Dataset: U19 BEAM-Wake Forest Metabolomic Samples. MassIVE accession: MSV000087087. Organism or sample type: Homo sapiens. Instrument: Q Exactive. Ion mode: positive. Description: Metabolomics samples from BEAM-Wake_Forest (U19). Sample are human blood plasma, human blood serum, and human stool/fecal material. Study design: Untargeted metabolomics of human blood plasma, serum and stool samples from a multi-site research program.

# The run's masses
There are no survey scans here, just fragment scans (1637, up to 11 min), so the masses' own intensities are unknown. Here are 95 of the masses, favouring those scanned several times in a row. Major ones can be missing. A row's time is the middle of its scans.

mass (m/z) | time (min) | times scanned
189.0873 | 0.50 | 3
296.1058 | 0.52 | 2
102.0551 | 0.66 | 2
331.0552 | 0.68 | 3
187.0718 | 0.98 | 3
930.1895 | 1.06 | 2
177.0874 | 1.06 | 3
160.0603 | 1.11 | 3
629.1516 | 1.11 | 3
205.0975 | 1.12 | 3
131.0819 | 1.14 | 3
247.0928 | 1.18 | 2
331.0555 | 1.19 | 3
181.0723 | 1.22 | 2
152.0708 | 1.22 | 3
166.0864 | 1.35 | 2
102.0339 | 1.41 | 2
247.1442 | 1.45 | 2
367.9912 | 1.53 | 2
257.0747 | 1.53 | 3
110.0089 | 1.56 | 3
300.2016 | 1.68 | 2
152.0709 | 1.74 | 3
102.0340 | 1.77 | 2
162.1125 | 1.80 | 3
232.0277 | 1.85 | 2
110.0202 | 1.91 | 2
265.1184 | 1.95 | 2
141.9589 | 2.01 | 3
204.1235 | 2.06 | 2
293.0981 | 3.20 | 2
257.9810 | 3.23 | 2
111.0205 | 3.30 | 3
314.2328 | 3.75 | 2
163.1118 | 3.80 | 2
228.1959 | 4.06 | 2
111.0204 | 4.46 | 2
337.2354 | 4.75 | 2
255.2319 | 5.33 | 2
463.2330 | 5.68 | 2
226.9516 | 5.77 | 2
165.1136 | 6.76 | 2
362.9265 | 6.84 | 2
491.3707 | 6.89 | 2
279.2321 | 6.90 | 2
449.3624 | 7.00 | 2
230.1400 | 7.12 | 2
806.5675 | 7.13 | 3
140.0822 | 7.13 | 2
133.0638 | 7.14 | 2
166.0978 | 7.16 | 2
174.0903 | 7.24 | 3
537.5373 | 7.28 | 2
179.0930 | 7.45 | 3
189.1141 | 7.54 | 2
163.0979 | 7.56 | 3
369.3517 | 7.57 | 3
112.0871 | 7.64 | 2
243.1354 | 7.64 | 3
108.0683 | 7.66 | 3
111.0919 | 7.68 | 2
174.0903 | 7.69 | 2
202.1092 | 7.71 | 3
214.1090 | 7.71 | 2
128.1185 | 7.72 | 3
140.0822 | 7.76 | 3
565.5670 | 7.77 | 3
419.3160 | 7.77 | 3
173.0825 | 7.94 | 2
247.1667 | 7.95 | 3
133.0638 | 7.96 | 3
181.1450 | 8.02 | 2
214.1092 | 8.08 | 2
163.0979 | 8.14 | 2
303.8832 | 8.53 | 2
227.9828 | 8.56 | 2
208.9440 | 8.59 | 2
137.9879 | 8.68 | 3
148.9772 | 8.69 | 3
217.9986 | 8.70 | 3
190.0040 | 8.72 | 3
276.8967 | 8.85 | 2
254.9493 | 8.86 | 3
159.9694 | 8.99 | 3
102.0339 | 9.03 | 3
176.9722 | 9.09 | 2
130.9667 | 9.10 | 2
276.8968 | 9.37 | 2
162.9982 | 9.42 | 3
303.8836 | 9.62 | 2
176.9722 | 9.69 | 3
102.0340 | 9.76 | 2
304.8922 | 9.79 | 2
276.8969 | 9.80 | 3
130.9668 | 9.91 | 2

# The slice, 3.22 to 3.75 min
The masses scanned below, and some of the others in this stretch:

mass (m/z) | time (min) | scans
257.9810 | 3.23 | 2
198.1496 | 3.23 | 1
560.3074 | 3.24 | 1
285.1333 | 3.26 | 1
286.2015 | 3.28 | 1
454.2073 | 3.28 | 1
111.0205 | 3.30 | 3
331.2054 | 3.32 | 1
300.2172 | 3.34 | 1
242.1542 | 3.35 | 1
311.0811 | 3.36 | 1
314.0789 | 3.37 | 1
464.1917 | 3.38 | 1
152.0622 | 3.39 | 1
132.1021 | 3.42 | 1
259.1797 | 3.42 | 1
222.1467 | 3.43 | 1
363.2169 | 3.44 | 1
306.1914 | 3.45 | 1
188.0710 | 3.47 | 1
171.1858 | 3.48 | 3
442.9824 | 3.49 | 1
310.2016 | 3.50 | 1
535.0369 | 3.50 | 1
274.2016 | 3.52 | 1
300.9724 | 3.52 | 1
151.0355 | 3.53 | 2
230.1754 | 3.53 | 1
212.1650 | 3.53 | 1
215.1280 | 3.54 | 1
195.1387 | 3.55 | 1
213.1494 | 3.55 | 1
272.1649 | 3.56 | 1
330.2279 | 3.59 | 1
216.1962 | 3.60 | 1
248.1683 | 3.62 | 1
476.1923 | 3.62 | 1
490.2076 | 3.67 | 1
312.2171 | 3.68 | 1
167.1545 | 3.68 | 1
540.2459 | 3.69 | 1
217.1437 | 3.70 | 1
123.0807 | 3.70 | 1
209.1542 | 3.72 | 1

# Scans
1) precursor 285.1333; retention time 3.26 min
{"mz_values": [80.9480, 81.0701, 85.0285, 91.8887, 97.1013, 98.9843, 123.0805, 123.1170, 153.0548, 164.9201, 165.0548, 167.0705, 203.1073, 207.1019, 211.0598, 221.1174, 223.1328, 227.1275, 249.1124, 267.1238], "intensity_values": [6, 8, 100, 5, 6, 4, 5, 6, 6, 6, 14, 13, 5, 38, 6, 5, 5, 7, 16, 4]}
Composition C14H21O6+; not identified further. Estimated probability 0.94.
Fragment ions:
  267.1238 C14H19O5+ loss of H2O
  249.1124 C14H17O4+ loss of 2 H2O
  227.1275 C12H19O4+ loss of C2H2O2
  223.1328 C13H19O3+ loss of CH2O3
  221.1174 C13H17O3+ loss of CH2O2 + H2O
  211.0598 C10H11O5+ loss of C4H10O
  207.1019 C12H15O3+ loss of C2H6O3
  203.1073 C13H15O2+
  167.0705 C9H11O3+
  165.0548 C9H9O3+
  153.0548 C8H9O3+
  123.1170 C9H15+
  123.0805 C8H11O+
  97.1013 C7H13+
  85.0285 C4H5O2+
  81.0701 C6H9+

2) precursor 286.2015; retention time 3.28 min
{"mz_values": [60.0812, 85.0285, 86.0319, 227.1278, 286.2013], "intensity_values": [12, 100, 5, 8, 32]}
Composition C15H28NO4+; not identified further. Estimated probability 1.00. Likely class: Fatty Acyls.
Fragment ions:
  286.2013 C15H28NO4+ (precursor)
  227.1278 C12H19O4+ loss of C3H9N
  85.0285 C4H5O2+
  60.0812 C3H10N+

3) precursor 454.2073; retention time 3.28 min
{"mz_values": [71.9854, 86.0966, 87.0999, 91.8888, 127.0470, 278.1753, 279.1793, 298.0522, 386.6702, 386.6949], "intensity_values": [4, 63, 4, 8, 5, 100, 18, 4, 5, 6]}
Ion C22H32NO9+, likely [M+H]+ of C22H31NO9; structure open. Estimated probability 0.95. Likely class: Organooxygen compounds.
Ranked candidates for C22H31NO9 [M+H]+:
  O=C(O)C1OC(Oc2cc(CCCCC(=O)N3CCCCC3)ccc2O)C(O)C(O)C1O (in silico) 0.12
  O=C(O)C1OC(Oc2ccc(CCCCC(=O)N3CCCCC3)cc2O)C(O)C(O)C1O (in silico) 0.10
  other 0.78
Fragment ions:
  278.1753 C16H24NO3+
  86.0966 C5H12N+

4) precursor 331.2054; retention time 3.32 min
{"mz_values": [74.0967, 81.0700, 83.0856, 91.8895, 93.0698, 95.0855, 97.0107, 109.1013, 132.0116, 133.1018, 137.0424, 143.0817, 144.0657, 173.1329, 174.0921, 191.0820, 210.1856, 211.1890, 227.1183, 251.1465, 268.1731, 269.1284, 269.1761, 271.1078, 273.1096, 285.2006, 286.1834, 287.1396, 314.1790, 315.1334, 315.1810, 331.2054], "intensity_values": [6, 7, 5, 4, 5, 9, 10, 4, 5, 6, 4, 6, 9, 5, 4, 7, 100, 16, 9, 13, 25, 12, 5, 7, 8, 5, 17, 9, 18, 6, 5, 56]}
Composition C16H31N2O3S+; not identified further. Estimated probability 0.94. Likely class: Carboxylic acids and derivatives.
Fragment ions:
  331.2054 C16H31N2O3S+ (precursor)
  314.1790 C16H28NO3S+ loss of NH3
  286.1834 C15H28NO2S+ loss of CH3NO
  285.2006 C15H29N2OS+ loss of CH2O2
  268.1731 C15H26NOS+ loss of CH5NO2
  251.1465 C15H23OS+
  210.1856 C13H24NO+
  174.0921 C11H12NO+
  173.1329 C13H17+
  144.0657 C6H10NO3+
  143.0817 C6H11N2O2+
  137.0424 C8H9S+
  133.1018 C10H13+
  132.0116 C4H6NO2S+
  109.1013 C8H13+
  97.0107 C5H5S+
  95.0855 C7H11+
  93.0698 C7H9+
  83.0856 C6H11+
  81.0700 C6H9+
  74.0967 C4H12N+

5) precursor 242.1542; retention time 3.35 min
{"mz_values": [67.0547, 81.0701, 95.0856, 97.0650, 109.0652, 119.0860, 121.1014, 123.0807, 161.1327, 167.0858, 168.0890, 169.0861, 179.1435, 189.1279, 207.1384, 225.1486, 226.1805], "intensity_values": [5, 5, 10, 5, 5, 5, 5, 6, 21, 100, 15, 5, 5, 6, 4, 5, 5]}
Composition C16H20NO+; not identified further. Estimated probability 1.00. Likely class: Benzene and substituted derivatives.
Fragment ions:
  189.1279 C13H17O+ loss of C3H3N
  167.0858 C13H11+ loss of C3H9NO
  161.1327 C12H17+ loss of C4H3NO
  123.0807 C8H11O+
  121.1014 C9H13+
  119.0860 C9H11+
  109.0652 C7H9O+
  97.0650 C6H9O+
  95.0856 C7H11+
  81.0701 C6H9+
  67.0547 C5H7+

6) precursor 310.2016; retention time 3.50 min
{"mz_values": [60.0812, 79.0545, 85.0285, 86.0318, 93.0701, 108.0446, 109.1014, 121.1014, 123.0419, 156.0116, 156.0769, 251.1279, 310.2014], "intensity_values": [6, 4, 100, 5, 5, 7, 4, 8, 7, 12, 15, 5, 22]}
Level 3: CAR 10:3 | C17H27NO4 | [M+H]+. Double-bond position and branching are not determined.
Fragment ions:
  310.2014 C17H28NO4+ (precursor)
  251.1279 C14H19O4+ loss of C3H9N
  121.1014 C9H13+
  109.1014 C8H13+
  108.0446 C6H6NO+
  93.0701 C7H9+
  85.0285 C4H5O2+
  79.0545 C6H7+
  60.0812 C3H10N+

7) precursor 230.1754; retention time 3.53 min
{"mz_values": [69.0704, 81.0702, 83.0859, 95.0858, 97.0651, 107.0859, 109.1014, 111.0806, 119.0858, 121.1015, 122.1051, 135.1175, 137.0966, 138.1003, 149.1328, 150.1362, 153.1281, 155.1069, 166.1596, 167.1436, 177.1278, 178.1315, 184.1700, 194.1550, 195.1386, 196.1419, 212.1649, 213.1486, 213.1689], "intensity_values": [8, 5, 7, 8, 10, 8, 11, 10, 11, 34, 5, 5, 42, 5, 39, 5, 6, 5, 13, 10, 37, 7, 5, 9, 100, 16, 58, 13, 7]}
Composition C12H24NO3+; not identified further. Estimated probability 1.00.
Fragment ions:
  213.1486 C12H21O3+ loss of NH3
  212.1649 C12H22NO2+ loss of H2O
  195.1386 C12H19O2+ loss of H2O + NH3
  194.1550 C12H20NO+ loss of 2 H2O
  184.1700 C11H22NO+ loss of CH2O2
  177.1278 C12H17O+ loss of 2 H2O + NH3
  167.1436 C11H19O+ loss of CH5NO2
  166.1596 C11H20N+ loss of CH2O2 + H2O
  155.1069 C9H15O2+ loss of C3H9NO
  153.1281 C10H17O+ loss of C2H7NO2
  149.1328 C11H17+
  137.0966 C9H13O+
  135.1175 C10H15+
  121.1015 C9H13+
  119.0858 C9H11+
  111.0806 C7H11O+
  109.1014 C8H13+
  107.0859 C8H11+
  97.0651 C6H9O+
  95.0858 C7H11+
  83.0859 C6H11+
  81.0702 C6H9+
  69.0704 C5H9+

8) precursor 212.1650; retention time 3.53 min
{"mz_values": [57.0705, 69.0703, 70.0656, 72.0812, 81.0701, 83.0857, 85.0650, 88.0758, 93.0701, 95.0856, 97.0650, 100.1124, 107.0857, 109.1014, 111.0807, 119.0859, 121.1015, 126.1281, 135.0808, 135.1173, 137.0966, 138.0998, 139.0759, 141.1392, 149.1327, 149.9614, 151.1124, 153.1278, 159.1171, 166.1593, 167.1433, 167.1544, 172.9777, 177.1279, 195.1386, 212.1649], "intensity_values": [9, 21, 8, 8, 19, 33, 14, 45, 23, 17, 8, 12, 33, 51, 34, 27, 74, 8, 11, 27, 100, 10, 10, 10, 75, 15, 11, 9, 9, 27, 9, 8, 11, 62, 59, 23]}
Composition C12H22NO2+; not identified further. Estimated probability 1.00.
Fragment ions:
  212.1649 C12H22NO2+ (precursor)
  195.1386 C12H19O2+ loss of NH3
  177.1279 C12H17O+ loss of H2O + NH3
  167.1433 C11H19O+ loss of CH3NO
  166.1593 C11H20N+ loss of CH2O2
  159.1171 C12H15+ loss of 2 H2O + NH3
  153.1278 C10H17O+ loss of C2H5NO
  151.1124 C10H15O+ loss of C2H7NO
  149.1327 C11H17+ loss of CH5NO2
  139.0759 C8H11O2+ loss of C4H11N
  137.0966 C9H13O+ loss of C3H9NO
  135.1173 C10H15+ loss of C2H7NO2
  135.0808 C9H11O+
  121.1015 C9H13+ loss of C3H9NO2
  119.0859 C9H11+
  111.0807 C7H11O+
  109.1014 C8H13+
  107.0857 C8H11+
  97.0650 C6H9O+
  95.0856 C7H11+
  93.0701 C7H9+
  85.0650 C5H9O+
  83.0857 C6H11+
  81.0701 C6H9+
  69.0703 C5H9+
  57.0705 C4H9+

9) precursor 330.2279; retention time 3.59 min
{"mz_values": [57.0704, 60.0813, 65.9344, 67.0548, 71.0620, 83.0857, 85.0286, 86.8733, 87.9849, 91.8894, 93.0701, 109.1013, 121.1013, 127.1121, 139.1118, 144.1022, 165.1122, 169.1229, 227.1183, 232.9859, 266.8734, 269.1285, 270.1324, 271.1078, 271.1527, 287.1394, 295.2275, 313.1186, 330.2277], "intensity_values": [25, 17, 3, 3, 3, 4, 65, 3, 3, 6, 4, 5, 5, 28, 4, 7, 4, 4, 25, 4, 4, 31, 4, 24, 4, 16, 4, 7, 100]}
Fragments are those of a acylcarnitine. Mass fits CAR 10:1;O, C17H31NO5, as [M+H]+. Only the carbons, unsaturation and extra oxygens of the chain are known.
Fragment ions:
  330.2277 C17H32NO5+ (precursor)
  169.1229 C10H17O2+
  165.1122 C7H17O4+
  144.1022 C7H14NO2+
  139.1118 C9H15O+
  127.1121 C8H15O+
  121.1013 C9H13+
  109.1013 C8H13+
  93.0701 C7H9+
  85.0286 C4H5O2+
  83.0857 C6H11+
  67.0548 C5H7+
  60.0813 C3H10N+
  57.0704 C4H9+

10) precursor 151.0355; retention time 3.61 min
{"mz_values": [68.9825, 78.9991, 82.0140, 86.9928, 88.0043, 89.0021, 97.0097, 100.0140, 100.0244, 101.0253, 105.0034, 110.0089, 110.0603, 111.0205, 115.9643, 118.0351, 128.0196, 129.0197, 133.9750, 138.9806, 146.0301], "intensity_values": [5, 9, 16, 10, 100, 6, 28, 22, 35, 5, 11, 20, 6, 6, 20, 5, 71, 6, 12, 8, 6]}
Likely magnesium adduct ion: MgC5H7N2O2+. This scan alone may not settle the call. Estimated probability 0.77.

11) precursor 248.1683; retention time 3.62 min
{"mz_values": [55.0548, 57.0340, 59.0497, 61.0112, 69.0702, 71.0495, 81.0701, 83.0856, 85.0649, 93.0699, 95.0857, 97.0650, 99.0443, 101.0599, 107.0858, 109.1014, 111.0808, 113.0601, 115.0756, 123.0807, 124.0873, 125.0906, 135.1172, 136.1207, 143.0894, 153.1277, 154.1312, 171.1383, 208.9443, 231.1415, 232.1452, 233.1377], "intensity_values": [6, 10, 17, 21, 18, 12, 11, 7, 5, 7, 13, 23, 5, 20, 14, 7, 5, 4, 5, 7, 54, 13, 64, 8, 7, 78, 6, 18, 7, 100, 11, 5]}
Ion formula probably C12H26NO2S+. This scan alone may not settle the call. Estimated probability 0.90.
Fragment ions:
  231.1415 C12H23O2S+ loss of NH3
  171.1383 C10H19O2+ loss of C2H7NS
  153.1277 C10H17O+
  143.0894 C8H15S+
  135.1172 C10H15+
  123.0807 C8H11O+
  115.0756 C6H11O2+
  113.0601 C6H9O2+
  111.0808 C7H11O+
  109.1014 C8H13+
  107.0858 C8H11+
  101.0599 C5H9O2+
  99.0443 C5H7O2+
  97.0650 C6H9O+
  95.0857 C7H11+
  93.0699 C7H9+
  85.0649 C5H9O+
  83.0856 C6H11+
  81.0701 C6H9+
  71.0495 C4H7O+
  69.0702 C5H9+
  61.0112 C2H5S+
  59.0497 C3H7O+
  57.0340 C3H5O+
  55.0548 C4H7+

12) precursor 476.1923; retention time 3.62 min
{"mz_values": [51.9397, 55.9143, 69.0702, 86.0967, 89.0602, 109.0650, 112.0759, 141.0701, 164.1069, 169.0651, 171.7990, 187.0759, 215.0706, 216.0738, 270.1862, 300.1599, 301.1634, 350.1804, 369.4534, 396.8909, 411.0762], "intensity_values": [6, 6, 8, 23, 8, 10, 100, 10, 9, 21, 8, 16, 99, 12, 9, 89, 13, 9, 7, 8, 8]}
Ion C24H30NO9+, likely [M+H]+ of C24H29NO9; structure open. Estimated probability 0.83.
Fragment ions:
  300.1599 C18H22NO3+
  270.1862 C18H24NO+
  215.0706 C13H11O3+
  187.0759 C12H11O2+
  169.0651 C12H9O+
  164.1069 C10H14NO+
  141.0701 C11H9+
  112.0759 C6H10NO+
  109.0650 C7H9O+
  89.0602 C4H9O2+
  86.0967 C5H12N+
  69.0702 C5H9+

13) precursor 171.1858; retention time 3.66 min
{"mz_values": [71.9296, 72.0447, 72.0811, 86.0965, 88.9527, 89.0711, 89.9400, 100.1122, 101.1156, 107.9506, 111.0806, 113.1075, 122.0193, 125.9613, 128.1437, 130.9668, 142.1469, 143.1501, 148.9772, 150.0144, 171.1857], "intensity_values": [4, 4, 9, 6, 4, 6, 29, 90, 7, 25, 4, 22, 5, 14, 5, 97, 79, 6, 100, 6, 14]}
Composition C10H23N2+; not identified further. This scan alone may not settle the call. Much of the strong signal is not assigned to this ion.

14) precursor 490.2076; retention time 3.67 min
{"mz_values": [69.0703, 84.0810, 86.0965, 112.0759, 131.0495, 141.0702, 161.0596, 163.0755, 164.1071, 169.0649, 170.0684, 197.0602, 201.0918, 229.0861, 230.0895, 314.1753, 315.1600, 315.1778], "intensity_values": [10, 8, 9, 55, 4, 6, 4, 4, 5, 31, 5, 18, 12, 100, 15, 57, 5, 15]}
Ion C25H32NO9+, likely [M+H]+ of C25H31NO9; structure open. Estimated probability 0.89. Likely class: Organooxygen compounds.
Ranked candidates for C25H31NO9 [M+H]+:
  COc1cc(C=CC=CC=CC(=O)N2CCCCC2)ccc1OC1OC(C(=O)O)C(O)C(O)C1O (in silico) 0.15
  other 0.85
Fragment ions:
  315.1600 C19H23O4+
  314.1753 C19H24NO3+
  229.0861 C14H13O3+
  201.0918 C13H13O2+
  197.0602 C13H9O2+
  169.0649 C12H9O+
  164.1071 C10H14NO+
  163.0755 C10H11O2+
  161.0596 C10H9O2+
  141.0702 C11H9+
  131.0495 C9H7O+
  112.0759 C6H10NO+
  86.0965 C5H12N+
  84.0810 C5H10N+
  69.0703 C5H9+

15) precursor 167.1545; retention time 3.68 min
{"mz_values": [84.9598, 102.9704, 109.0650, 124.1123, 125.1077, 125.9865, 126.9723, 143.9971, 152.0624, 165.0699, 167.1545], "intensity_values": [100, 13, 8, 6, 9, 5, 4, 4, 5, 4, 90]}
Ion formula probably C10H19N2+. This spectrum alone may not be enough to confirm it.

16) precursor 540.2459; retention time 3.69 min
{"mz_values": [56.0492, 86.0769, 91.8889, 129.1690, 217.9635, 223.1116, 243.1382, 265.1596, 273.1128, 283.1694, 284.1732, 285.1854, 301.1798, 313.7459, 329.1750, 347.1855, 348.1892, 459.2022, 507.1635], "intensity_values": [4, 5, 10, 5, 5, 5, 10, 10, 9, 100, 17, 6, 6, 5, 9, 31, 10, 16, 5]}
Ion formula probably C26H38NO11+. Estimated probability 0.70.
Fragment ions:
  459.2022 C25H31O8+
  347.1855 C20H27O5+
  329.1750 C20H25O4+
  301.1798 C19H25O3+
  285.1854 C19H25O2+
  283.1694 C19H23O2+
  273.1128 C16H17O4+
  265.1596 C19H21O+
  243.1382 C16H19O2+
  223.1116 C16H15O+

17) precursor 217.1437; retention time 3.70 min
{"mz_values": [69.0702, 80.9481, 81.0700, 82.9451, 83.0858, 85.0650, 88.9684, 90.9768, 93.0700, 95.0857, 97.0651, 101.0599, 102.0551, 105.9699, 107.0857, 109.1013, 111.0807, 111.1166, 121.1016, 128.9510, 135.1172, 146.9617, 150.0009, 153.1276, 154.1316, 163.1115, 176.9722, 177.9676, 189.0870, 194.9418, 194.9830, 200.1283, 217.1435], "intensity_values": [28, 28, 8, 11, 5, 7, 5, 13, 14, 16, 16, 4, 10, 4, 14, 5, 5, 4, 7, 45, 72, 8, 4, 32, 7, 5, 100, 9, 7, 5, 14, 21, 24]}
Ion formula probably C11H21O4+. Much of the strong signal is not assigned to this ion.

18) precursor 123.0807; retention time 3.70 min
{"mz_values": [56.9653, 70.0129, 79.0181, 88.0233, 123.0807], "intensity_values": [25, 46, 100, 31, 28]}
Ion C8H11O+, likely [M+H]+ of C8H10O; structure open.

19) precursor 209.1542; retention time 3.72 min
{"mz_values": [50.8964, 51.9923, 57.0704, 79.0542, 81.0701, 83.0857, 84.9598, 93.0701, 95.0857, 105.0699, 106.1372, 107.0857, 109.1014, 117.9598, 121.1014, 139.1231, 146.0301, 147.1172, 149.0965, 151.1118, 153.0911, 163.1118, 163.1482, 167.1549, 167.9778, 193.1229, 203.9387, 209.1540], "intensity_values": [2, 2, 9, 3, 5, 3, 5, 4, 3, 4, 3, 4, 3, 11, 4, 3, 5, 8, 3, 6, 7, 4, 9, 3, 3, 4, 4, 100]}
Ion C13H21O2+, likely [M+H]+ of C13H20O2; structure open. Estimated probability 0.81.
Fragment ions:
  209.1540 C13H21O2+ (precursor)
  193.1229 C12H17O2+ loss of CH4
  163.1482 C12H19+ loss of CH2O2
  163.1118 C11H15O+ loss of C2H6O
  153.0911 C9H13O2+ loss of C4H8
  151.1118 C10H15O+ loss of C3H6O
  149.0965 C10H13O+ loss of C3H8O
  147.1172 C11H15+ loss of C2H6O2
  121.1014 C9H13+ loss of C4H8O2
  109.1014 C8H13+
  107.0857 C8H11+
  105.0699 C8H9+
  95.0857 C7H11+
  93.0701 C7H9+
  83.0857 C6H11+
  81.0701 C6H9+
  79.0542 C6H7+
  57.0704 C4H9+

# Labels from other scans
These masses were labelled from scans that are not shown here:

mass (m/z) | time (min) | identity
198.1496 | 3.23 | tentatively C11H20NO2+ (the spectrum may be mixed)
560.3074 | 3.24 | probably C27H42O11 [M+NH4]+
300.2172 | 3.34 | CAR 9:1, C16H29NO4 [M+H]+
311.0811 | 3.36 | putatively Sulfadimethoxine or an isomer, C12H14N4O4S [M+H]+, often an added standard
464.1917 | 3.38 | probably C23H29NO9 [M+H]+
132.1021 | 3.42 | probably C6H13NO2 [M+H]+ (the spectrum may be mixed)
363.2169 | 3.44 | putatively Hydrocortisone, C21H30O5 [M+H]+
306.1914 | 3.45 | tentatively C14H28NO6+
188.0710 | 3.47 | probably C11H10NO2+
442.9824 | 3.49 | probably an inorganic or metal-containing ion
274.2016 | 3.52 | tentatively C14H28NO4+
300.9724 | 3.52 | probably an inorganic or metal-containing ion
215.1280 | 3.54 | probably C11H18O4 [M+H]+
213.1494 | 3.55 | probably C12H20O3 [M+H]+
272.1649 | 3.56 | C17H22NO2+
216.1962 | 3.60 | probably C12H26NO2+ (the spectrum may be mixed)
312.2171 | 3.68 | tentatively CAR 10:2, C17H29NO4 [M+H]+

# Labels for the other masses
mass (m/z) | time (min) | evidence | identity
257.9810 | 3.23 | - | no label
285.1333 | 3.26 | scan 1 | C14H21O6+
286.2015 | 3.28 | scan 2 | C15H28NO4+
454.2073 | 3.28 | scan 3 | probably C22H31NO9 [M+H]+
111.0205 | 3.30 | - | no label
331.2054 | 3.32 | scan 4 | C16H31N2O3S+
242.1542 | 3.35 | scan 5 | C16H20NO+
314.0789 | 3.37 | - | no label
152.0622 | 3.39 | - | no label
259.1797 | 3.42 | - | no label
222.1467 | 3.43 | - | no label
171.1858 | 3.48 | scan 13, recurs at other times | probably C10H23N2+ (the spectrum may be mixed) (perhaps background, or a peak's tail)
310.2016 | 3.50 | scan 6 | CAR 10:3, C17H27NO4 [M+H]+
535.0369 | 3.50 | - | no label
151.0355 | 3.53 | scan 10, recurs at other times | probably a magnesium adduct ion (perhaps background, or a peak's tail)
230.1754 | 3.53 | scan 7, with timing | probably [M+NH4]+ of the molecule that gives 213.1494 (C12H20O3)
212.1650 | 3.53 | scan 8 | C12H22NO2+
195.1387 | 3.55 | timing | probably [M+H-H2O]+ of the molecule that gives 213.1494 (C12H20O3)
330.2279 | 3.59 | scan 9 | CAR 10:1;O, C17H31NO5 [M+H]+
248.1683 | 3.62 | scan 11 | tentatively C12H26NO2S+
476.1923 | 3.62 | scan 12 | probably C24H29NO9 [M+H]+
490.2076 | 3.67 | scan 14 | probably C25H31NO9 [M+H]+
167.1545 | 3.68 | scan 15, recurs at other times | tentatively C10H19N2+ (perhaps background, or a peak's tail)
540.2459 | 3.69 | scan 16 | tentatively C26H38NO11+
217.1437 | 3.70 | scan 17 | tentatively C11H21O4+ (the spectrum may be mixed)
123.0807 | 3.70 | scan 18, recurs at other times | probably C8H10O [M+H]+ (perhaps background, or a peak's tail)
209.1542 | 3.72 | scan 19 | probably C13H20O2 [M+H]+

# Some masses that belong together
- At 3.55 min, 3 masses probably come from one molecule, C12H20O3: 213.1494 [M+H]+, 230.1754 [M+NH4]+ and 195.1387 [M+H-H2O]+.